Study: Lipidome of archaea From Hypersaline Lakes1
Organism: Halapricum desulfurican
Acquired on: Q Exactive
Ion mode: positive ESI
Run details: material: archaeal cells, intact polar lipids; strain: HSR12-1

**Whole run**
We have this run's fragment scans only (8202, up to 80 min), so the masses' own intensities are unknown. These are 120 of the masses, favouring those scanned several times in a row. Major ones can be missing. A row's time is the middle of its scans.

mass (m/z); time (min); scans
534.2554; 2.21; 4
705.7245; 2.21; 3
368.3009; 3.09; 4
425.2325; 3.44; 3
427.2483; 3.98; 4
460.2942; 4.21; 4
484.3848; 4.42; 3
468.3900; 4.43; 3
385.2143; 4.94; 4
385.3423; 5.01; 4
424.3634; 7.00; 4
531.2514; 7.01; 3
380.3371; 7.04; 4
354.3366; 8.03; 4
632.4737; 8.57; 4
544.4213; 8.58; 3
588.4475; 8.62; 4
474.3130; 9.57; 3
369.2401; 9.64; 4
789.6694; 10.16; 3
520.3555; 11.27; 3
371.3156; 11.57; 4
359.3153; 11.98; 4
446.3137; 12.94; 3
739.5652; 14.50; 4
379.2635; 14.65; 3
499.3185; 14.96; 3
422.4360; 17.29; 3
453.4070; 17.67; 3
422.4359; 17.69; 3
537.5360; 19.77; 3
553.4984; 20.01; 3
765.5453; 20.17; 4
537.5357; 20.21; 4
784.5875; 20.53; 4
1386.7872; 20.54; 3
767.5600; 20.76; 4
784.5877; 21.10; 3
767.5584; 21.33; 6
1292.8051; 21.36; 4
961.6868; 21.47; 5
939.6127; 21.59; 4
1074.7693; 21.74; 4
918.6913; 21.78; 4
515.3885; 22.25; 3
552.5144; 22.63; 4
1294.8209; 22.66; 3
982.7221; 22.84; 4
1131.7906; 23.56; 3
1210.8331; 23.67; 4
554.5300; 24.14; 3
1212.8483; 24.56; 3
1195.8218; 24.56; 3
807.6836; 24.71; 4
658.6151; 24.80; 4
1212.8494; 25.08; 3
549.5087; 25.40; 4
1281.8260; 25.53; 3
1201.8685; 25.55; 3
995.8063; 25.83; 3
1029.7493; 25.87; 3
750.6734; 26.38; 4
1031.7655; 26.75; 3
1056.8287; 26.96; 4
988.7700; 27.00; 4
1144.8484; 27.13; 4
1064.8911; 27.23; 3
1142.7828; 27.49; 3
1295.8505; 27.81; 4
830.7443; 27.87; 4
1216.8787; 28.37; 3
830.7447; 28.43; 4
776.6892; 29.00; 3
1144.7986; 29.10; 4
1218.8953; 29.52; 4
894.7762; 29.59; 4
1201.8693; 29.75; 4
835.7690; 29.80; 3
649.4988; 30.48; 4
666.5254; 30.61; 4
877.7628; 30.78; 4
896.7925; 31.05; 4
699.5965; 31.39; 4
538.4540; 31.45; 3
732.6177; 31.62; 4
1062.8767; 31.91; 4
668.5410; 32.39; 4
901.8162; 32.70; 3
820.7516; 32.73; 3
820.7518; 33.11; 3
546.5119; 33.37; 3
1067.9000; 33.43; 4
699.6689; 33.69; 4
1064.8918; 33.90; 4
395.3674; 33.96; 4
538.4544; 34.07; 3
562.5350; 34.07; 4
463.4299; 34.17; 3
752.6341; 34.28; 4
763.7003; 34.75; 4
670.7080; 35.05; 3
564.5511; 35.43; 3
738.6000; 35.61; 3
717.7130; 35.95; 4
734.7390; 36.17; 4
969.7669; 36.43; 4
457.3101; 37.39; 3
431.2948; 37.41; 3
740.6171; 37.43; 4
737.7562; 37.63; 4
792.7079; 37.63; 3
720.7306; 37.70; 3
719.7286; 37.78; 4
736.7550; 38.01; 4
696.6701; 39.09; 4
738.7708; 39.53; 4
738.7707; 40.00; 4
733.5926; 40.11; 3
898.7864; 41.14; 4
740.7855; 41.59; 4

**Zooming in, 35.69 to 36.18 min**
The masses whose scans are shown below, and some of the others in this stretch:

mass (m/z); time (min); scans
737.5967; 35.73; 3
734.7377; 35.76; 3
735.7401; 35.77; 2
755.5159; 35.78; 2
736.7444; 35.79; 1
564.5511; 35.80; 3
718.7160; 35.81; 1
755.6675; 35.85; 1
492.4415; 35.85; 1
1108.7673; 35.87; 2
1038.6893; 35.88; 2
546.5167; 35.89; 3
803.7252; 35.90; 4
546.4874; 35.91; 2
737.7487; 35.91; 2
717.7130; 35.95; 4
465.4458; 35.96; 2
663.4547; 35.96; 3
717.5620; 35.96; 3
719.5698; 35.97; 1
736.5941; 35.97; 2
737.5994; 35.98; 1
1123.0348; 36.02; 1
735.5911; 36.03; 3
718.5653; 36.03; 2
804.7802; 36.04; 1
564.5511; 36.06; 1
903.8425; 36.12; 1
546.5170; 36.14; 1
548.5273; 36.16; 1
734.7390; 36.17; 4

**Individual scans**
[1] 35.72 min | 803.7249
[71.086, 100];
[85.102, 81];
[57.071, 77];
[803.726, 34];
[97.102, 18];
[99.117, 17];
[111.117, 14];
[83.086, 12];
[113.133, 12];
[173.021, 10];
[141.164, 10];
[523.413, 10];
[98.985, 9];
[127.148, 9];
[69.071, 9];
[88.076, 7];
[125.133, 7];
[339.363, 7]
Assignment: Best ion formula, uncertain: C48H100O6P+. Estimated probability 0.56.
Annotated peaks:
  803.726 C48H100O6P+ precursor
  523.413 C28H60O6P+
  339.363 C23H47O+
  173.021 C3H10O6P+
  141.164 C10H21+
  127.148 C9H19+
  125.133 C9H17+
  113.133 C8H17+
  111.117 C8H15+
  99.117 C7H15+
  98.985 H4O4P+
  97.102 C7H13+
  85.102 C6H13+
  83.086 C6H11+
  71.086 C5H11+
  69.071 C5H9+
  57.071 C4H9+

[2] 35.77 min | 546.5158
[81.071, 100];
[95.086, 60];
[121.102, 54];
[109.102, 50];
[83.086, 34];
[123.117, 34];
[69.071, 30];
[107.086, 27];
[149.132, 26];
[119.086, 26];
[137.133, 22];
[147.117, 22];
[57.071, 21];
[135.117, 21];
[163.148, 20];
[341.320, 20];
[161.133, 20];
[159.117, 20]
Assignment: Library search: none. Formula: undetermined. Low-mass fragments fit 137.133 C10H17+, 123.117 C9H15+, 121.102 C9H13+, 119.086 C9H11+, 109.102 C8H13+, 107.086 C8H11+, 95.086 C7H11+, 83.086 C6H11+, 81.071 C6H9+.

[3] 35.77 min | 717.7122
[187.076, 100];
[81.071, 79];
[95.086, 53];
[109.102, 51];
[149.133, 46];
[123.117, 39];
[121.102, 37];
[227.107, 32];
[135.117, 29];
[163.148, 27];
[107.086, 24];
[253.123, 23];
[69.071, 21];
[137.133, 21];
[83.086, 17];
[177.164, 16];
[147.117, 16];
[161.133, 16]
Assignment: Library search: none. Formula: undetermined. Low-mass fragments fit 161.133 C12H17+, 149.133 C11H17+, 147.117 C11H15+, 137.133 C10H17+, 123.117 C9H15+, 121.102 C9H13+, 109.102 C8H13+, 107.086 C8H11+, 95.086 C7H11+, 83.086 C6H11+, 81.071 C6H9+.

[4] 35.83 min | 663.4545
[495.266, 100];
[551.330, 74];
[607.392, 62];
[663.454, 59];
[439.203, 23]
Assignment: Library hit: Tris(2,4-di-tert-butylphenyl)phosphate; C42H63O4P; [M+H]+; CC(C)(C)c1ccc(OP(=O)(Oc2ccc(C(C)(C)C)cc2C(C)(C)C)Oc2ccc(C(C)(C)C)cc2C(C)(C)C)c(C(C)(C)C)c1. Stereochemistry is not determined. (Organic acids and derivatives > Organic phosphoric acids and derivatives).
Annotated peaks:
  663.454 C42H64O4P+ precursor
  607.392 C38H56O4P+ (C4H8 lost)
  551.330 C34H48O4P+ (C8H16 lost)

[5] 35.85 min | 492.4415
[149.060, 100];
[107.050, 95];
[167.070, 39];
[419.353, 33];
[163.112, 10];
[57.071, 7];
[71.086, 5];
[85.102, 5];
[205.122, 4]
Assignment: [M+NH4]+ of C31H54O3; a weak lead is octadecyl 3-(3-tert-butyl-4-hydroxyphenyl)propanoate, CCCCCCCCCCCCCCCCCCOC(=O)CCc1ccc(O)c(C(C)(C)C)c1 or something close to it. Estimated probability 0.52.
Annotated peaks:
  419.353 C27H47O3+ (C4H11N lost)
  167.070 C9H11O3+
  163.112 C11H15O+
  149.060 C9H9O2+
  107.050 C7H7O+
  85.102 C6H13+
  71.086 C5H11+
  57.071 C4H9+
Candidates for C31H54O3 [M+NH4]+, with the chance of each:
  octadecyl 3-(3-tert-butyl-4-hydroxyphenyl)propanoate, CCCCCCCCCCCCCCCCCCOC(=O)CCc1ccc(O)c(C(C)(C)C)c1 0.41
  tetradecyl 3-(3,5-ditert-butyl-4-hydroxyphenyl)propanoate, CCCCCCCCCCCCCCOC(=O)CCc1cc(C(C)(C)C)c(O)c(C(C)(C)C)c1 0.04
  something else 0.55

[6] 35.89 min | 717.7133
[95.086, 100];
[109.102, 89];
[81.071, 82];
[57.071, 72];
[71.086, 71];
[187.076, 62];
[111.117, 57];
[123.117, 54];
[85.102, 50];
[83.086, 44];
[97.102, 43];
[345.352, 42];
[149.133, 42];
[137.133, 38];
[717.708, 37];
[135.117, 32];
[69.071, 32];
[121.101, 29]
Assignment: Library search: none. Tentative formulas, best first: C48H93O3+, score 0.78. If right, neutral C48H92O3, [M+H]+. Assuming C48H93O3+: assigned product ions: 149.133 C11H17+, 137.133 C10H17+, 135.117 C10H15+, 123.117 C9H15+, 121.101 C9H13+, 111.117 C8H15+, 109.102 C8H13+, 97.102 C7H13+, 95.086 C7H11+, 85.102 C6H13+, 83.086 C6H11+, 81.071 C6H9+, 71.086 C5H11+, 69.071 C5H9+, 57.071 C4H9+.

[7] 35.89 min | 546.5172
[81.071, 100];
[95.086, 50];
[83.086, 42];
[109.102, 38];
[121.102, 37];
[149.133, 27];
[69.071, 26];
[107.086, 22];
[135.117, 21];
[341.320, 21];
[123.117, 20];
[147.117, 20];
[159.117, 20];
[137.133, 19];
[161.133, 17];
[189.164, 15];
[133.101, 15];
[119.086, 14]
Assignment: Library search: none. Formula: undetermined. Low-mass fragments fit 149.133 C11H17+, 137.133 C10H17+, 133.101 C10H13+, 123.117 C9H15+, 121.102 C9H13+, 119.086 C9H11+, 109.102 C8H13+, 107.086 C8H11+, 95.086 C7H11+, 83.086 C6H11+, 81.071 C6H9+.

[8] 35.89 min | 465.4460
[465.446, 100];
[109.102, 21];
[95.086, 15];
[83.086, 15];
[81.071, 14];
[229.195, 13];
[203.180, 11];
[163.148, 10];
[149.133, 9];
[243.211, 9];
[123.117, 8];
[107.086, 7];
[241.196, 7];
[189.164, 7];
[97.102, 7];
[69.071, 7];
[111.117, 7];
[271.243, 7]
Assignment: Best ion formula, uncertain: C34H57+. Estimated probability 0.78.
Annotated peaks:
  465.446 C34H57+ precursor
  271.243 C20H31+ (C14H26 lost)
  243.211 C18H27+
  241.196 C18H25+
  203.180 C15H23+
  189.164 C14H21+
  163.148 C12H19+
  149.133 C11H17+
  123.117 C9H15+
  111.117 C8H15+
  109.102 C8H13+
  107.086 C8H11+
  97.102 C7H13+
  95.086 C7H11+
  83.086 C6H11+
  81.071 C6H9+
  69.071 C5H9+

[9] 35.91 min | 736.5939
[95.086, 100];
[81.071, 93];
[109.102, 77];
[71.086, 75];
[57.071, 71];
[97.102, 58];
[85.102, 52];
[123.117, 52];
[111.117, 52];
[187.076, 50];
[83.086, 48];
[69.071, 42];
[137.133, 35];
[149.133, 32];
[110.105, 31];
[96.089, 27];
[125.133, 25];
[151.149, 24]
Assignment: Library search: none. Tentative formulas, best first: C40H82NO10+, score 0.68. Assuming C40H82NO10+: assigned product ions: 187.076 C12H11O2+, 151.149 C11H19+, 149.133 C11H17+, 137.133 C10H17+, 125.133 C9H17+, 123.117 C9H15+, 111.117 C8H15+, 109.102 C8H13+, 97.102 C7H13+, 95.086 C7H11+, 85.102 C6H13+, 83.086 C6H11+, 81.071 C6H9+, 71.086 C5H11+, 69.071 C5H9+, 57.071 C4H9+.

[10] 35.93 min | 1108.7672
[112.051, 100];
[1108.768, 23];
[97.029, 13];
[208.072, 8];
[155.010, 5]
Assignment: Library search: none. Formula: undetermined. Low-mass fragments fit 112.051 C4H6N3O+, 97.029 C5H5O2+.

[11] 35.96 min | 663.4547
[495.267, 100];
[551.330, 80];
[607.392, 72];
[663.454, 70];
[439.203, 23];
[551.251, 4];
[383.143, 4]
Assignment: [M+H]+ of Tris(2,4-di-tert-butylphenyl)phosphate (C42H63O4P); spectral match. CC(C)(C)c1ccc(OP(=O)(Oc2ccc(C(C)(C)C)cc2C(C)(C)C)Oc2ccc(C(C)(C)C)cc2C(C)(C)C)c(C(C)(C)C)c1. Compound class: Organic phosphoric acids and derivatives.
Annotated peaks:
  663.454 C42H64O4P+ precursor
  607.392 C38H56O4P+ (C4H8 lost)
  551.330 C34H48O4P+ (C8H16 lost)
  383.143 C22H24O4P+

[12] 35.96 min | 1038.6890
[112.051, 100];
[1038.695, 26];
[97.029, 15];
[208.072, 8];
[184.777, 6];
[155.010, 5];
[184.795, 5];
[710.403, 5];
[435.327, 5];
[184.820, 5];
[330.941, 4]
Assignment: [M+H]+ of C52H101N3O13P2; a weak lead is CDP-2,3-bis-O-(phytanyl)-glycerol, CC(C)CCCC(C)CCCC(C)CCCC(C)CCOCC(COP(=O)(O)OP(=O)(O)OCC1OC(n2ccc(N)nc2=O)C(O)C1O)OCCC(C)CCCC(C)CCCC(C)CCCC(C)C or something close to it. Estimated probability 0.51.
Annotated peaks:
  1038.695 C52H102N3O13P2+ precursor
  208.072 C9H10N3O3+
  155.010 C5H3N2O4+
  112.051 C4H6N3O+
  97.029 C5H5O2+
Candidates for C52H101N3O13P2 [M+H]+, with the chance of each:
  CDP-2,3-bis-O-(phytanyl)-glycerol, CC(C)CCCC(C)CCCC(C)CCCC(C)CCOCC(COP(=O)(O)OP(=O)(O)OCC1OC(n2ccc(N)nc2=O)C(O)C1O)OCCC(C)CCCC(C)CCCC(C)CCCC(C)C 0.30
  something else 0.70

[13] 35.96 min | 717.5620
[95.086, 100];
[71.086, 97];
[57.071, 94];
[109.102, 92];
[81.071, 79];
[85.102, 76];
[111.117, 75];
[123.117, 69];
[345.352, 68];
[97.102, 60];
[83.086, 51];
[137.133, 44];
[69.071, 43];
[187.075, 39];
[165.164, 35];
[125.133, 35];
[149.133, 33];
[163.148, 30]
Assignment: Best ion formula, uncertain: C51H73O2+. This ion alone may not settle the call. Estimated probability 0.81.
Annotated peaks:
  187.075 C12H11O2+
  165.164 C12H21+
  163.148 C12H19+
  149.133 C11H17+
  137.133 C10H17+
  125.133 C9H17+
  123.117 C9H15+
  111.117 C8H15+
  109.102 C8H13+
  97.102 C7H13+
  95.086 C7H11+
  85.102 C6H13+
  83.086 C6H11+
  81.071 C6H9+
  71.086 C5H11+
  69.071 C5H9+
  57.071 C4H9+

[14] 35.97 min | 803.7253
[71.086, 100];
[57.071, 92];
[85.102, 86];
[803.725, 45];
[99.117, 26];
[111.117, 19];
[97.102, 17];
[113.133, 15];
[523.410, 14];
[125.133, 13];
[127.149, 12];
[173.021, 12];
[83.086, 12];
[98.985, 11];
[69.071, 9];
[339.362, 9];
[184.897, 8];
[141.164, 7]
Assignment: Best ion formula, uncertain: C48H100O6P+. Estimated probability 0.56.
Annotated peaks:
  803.725 C48H100O6P+ precursor
  173.021 C3H10O6P+
  141.164 C10H21+
  127.149 C9H19+
  125.133 C9H17+
  113.133 C8H17+
  111.117 C8H15+
  99.117 C7H15+
  98.985 H4O4P+
  97.102 C7H13+
  85.102 C6H13+
  83.086 C6H11+
  71.086 C5H11+
  69.071 C5H9+
  57.071 C4H9+

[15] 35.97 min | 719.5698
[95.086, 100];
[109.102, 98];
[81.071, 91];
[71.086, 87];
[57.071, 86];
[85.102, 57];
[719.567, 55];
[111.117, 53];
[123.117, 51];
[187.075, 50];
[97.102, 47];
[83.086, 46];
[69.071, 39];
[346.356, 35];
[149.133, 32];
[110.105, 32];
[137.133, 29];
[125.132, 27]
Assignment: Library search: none. Tentative formulas, best first: C40H79O10+, score 0.10. Low-mass fragments fit 149.133 C11H17+, 137.133 C10H17+, 123.117 C9H15+, 111.117 C8H15+, 109.102 C8H13+, 97.102 C7H13+, 95.086 C7H11+, 85.102 C6H13+, 83.086 C6H11+, 81.071 C6H9+, 69.071 C5H9+.

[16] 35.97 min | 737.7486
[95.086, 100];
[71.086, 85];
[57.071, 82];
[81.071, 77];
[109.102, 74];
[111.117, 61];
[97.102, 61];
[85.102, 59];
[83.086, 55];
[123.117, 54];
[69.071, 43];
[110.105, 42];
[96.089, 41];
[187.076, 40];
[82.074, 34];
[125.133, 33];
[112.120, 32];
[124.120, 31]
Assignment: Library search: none. Formula: undetermined. Low-mass fragments fit 125.133 C9H17+, 123.117 C9H15+, 111.117 C8H15+, 109.102 C8H13+, 97.102 C7H13+, 95.086 C7H11+, 85.102 C6H13+, 83.086 C6H11+, 81.071 C6H9+.

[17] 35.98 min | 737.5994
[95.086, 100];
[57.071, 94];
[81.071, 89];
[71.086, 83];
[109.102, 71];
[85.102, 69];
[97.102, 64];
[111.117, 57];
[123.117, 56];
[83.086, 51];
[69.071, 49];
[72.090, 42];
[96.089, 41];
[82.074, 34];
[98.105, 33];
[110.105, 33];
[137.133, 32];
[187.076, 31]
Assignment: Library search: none. Formula: undetermined. Low-mass fragments fit 137.133 C10H17+, 123.117 C9H15+, 111.117 C8H15+, 109.102 C8H13+, 97.102 C7H13+, 95.086 C7H11+, 85.102 C6H13+, 83.086 C6H11+, 81.071 C6H9+.

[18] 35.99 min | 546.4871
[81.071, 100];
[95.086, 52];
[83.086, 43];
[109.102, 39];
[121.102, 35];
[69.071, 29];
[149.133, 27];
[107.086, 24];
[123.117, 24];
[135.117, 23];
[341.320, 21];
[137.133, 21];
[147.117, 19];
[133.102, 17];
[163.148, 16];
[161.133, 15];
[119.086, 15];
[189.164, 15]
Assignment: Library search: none. Tentative formulas, best first: C35H64NO3+, score 0.22. Low-mass fragments fit 161.133 C12H17+, 149.133 C11H17+, 137.133 C10H17+, 135.117 C10H15+, 133.102 C10H13+, 123.117 C9H15+, 121.102 C9H13+, 119.086 C9H11+, 109.102 C8H13+, 107.086 C8H11+, 95.086 C7H11+, 83.086 C6H11+, 81.071 C6H9+.

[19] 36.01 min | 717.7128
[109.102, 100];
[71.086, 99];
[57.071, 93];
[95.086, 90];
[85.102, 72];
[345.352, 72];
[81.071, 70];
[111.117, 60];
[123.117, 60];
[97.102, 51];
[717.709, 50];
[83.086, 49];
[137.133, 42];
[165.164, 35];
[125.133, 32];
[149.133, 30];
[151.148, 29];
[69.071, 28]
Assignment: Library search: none. Formula: undetermined. Low-mass fragments fit 165.164 C12H21+, 125.133 C9H17+, 123.117 C9H15+, 111.117 C8H15+, 109.102 C8H13+, 97.102 C7H13+, 95.086 C7H11+, 85.102 C6H13+, 83.086 C6H11+, 81.071 C6H9+, 71.086 C5H11+, 69.071 C5H9+.

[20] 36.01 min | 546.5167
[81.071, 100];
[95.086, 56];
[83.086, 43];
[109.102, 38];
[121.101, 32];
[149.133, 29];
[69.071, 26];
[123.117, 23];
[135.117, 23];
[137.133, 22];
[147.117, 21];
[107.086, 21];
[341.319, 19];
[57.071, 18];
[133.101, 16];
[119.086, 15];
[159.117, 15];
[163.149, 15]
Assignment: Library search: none. Formula: undetermined. Low-mass fragments fit 163.149 C12H19+, 159.117 C12H15+, 147.117 C11H15+, 137.133 C10H17+, 135.117 C10H15+, 133.101 C10H13+, 123.117 C9H15+, 121.101 C9H13+, 119.086 C9H11+, 109.102 C8H13+, 107.086 C8H11+, 95.086 C7H11+, 83.086 C6H11+, 81.071 C6H9+, 69.071 C5H9+.

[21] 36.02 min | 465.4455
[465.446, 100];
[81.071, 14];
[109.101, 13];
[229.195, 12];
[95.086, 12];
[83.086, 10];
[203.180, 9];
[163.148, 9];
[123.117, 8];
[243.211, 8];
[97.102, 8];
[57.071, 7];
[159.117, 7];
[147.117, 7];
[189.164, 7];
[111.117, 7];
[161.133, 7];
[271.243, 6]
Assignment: Best ion formula, uncertain: C34H57+. Estimated probability 0.78.
Annotated peaks:
  465.446 C34H57+ precursor
  271.243 C20H31+ (C14H26 lost)
  243.211 C18H27+
  203.180 C15H23+
  189.164 C14H21+
  163.148 C12H19+
  161.133 C12H17+
  159.117 C12H15+
  147.117 C11H15+
  123.117 C9H15+
  111.117 C8H15+
  109.101 C8H13+
  97.102 C7H13+
  95.086 C7H11+
  83.086 C6H11+
  81.071 C6H9+
  57.071 C4H9+

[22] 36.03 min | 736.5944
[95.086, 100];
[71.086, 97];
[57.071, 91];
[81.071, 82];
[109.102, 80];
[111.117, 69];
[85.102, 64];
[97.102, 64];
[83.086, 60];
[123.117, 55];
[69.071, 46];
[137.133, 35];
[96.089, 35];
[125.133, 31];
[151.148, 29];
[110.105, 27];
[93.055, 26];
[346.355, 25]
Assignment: C51H76NO2+; most likely C51H72O2 as [M+NH4]+. No structure assigned. What was isolated is the M+2 isotope of that ion. Estimated probability 0.70.

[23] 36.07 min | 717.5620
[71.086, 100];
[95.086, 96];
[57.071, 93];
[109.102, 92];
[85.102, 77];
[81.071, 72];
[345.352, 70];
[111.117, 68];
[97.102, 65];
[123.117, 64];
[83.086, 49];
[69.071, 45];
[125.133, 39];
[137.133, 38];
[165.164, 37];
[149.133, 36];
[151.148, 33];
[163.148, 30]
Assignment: Best ion formula, uncertain: C51H73O2+. This ion alone may not settle the call. Estimated probability 0.71.
Annotated peaks:
  165.164 C12H21+
  163.148 C12H19+
  151.148 C11H19+
  149.133 C11H17+
  137.133 C10H17+
  125.133 C9H17+
  123.117 C9H15+
  111.117 C8H15+
  109.102 C8H13+
  97.102 C7H13+
  95.086 C7H11+
  85.102 C6H13+
  83.086 C6H11+
  81.071 C6H9+
  71.086 C5H11+
  69.071 C5H9+
  57.071 C4H9+

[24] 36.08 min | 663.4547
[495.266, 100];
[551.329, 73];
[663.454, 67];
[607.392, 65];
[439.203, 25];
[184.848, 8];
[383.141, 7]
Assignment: [M+H]+ of C42H63O4P, probably Tris(2,4-di-tert-butylphenyl)phosphate, CC(C)(C)c1ccc(OP(=O)(Oc2ccc(C(C)(C)C)cc2C(C)(C)C)Oc2ccc(C(C)(C)C)cc2C(C)(C)C)c(C(C)(C)C)c1.

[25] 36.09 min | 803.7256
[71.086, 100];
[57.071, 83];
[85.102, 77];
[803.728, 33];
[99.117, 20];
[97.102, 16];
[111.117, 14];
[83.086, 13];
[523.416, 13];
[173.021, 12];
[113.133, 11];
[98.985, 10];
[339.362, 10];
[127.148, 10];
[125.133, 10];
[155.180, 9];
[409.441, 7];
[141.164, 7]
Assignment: Best ion formula, uncertain: C48H100O6P+. Estimated probability 0.56.
Annotated peaks:
  803.728 C48H100O6P+ precursor
  523.416 C28H60O6P+
  409.441 C28H57O+
  173.021 C3H10O6P+
  155.180 C11H23+
  141.164 C10H21+
  127.148 C9H19+
  125.133 C9H17+
  113.133 C8H17+
  111.117 C8H15+
  99.117 C7H15+
  98.985 H4O4P+
  97.102 C7H13+
  85.102 C6H13+
  83.086 C6H11+
  71.086 C5H11+
  57.071 C4H9+

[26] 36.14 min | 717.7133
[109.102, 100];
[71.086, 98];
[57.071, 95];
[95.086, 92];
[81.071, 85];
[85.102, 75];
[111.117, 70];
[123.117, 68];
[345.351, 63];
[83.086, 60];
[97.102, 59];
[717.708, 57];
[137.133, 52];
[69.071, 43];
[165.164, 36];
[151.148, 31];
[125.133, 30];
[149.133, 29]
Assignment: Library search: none. Formula: undetermined. Low-mass fragments fit 165.164 C12H21+, 151.148 C11H19+, 149.133 C11H17+, 137.133 C10H17+, 125.133 C9H17+, 123.117 C9H15+, 111.117 C8H15+, 109.102 C8H13+, 97.102 C7H13+, 95.086 C7H11+, 85.102 C6H13+, 83.086 C6H11+, 81.071 C6H9+, 69.071 C5H9+.

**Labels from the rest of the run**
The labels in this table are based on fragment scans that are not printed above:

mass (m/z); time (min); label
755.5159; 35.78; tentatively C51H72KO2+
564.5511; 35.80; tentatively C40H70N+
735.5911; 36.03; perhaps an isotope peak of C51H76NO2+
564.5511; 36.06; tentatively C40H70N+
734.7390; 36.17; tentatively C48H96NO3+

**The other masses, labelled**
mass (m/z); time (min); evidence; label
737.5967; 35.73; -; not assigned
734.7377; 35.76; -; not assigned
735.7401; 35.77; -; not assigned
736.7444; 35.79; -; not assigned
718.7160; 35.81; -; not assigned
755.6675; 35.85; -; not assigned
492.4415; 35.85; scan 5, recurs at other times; tentatively octadecyl 3-(3-tert-butyl-4-hydroxyphenyl)propanoate or an isomer, C31H54O3 [M+NH4]+, usually a lab contaminant (perhaps background, or a peak's tail)
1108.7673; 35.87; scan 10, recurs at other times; not assigned (perhaps background, or a peak's tail)
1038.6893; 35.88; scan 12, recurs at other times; tentatively CDP-2,3-bis-O-(phytanyl)-glycerol or an isomer, C52H101N3O13P2 [M+H]+ (perhaps background, or a peak's tail)
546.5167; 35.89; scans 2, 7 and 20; not assigned
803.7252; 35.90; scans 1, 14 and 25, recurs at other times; tentatively C48H100O6P+ (perhaps background, or a peak's tail)
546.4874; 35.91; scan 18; not assigned
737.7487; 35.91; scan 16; not assigned
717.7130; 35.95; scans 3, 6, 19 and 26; not assigned
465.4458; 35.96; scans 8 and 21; tentatively C34H57+
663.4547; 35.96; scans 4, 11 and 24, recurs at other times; putatively Tris(2,4-di-tert-butylphenyl)phosphate, C42H63O4P [M+H]+, usually a lab contaminant (perhaps background, or a peak's tail)
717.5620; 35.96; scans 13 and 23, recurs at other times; tentatively C51H73O2+ (perhaps background, or a peak's tail)
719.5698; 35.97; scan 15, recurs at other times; not assigned (perhaps background, or a peak's tail)
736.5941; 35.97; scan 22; perhaps an isotope peak of C51H76NO2+
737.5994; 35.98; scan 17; not assigned
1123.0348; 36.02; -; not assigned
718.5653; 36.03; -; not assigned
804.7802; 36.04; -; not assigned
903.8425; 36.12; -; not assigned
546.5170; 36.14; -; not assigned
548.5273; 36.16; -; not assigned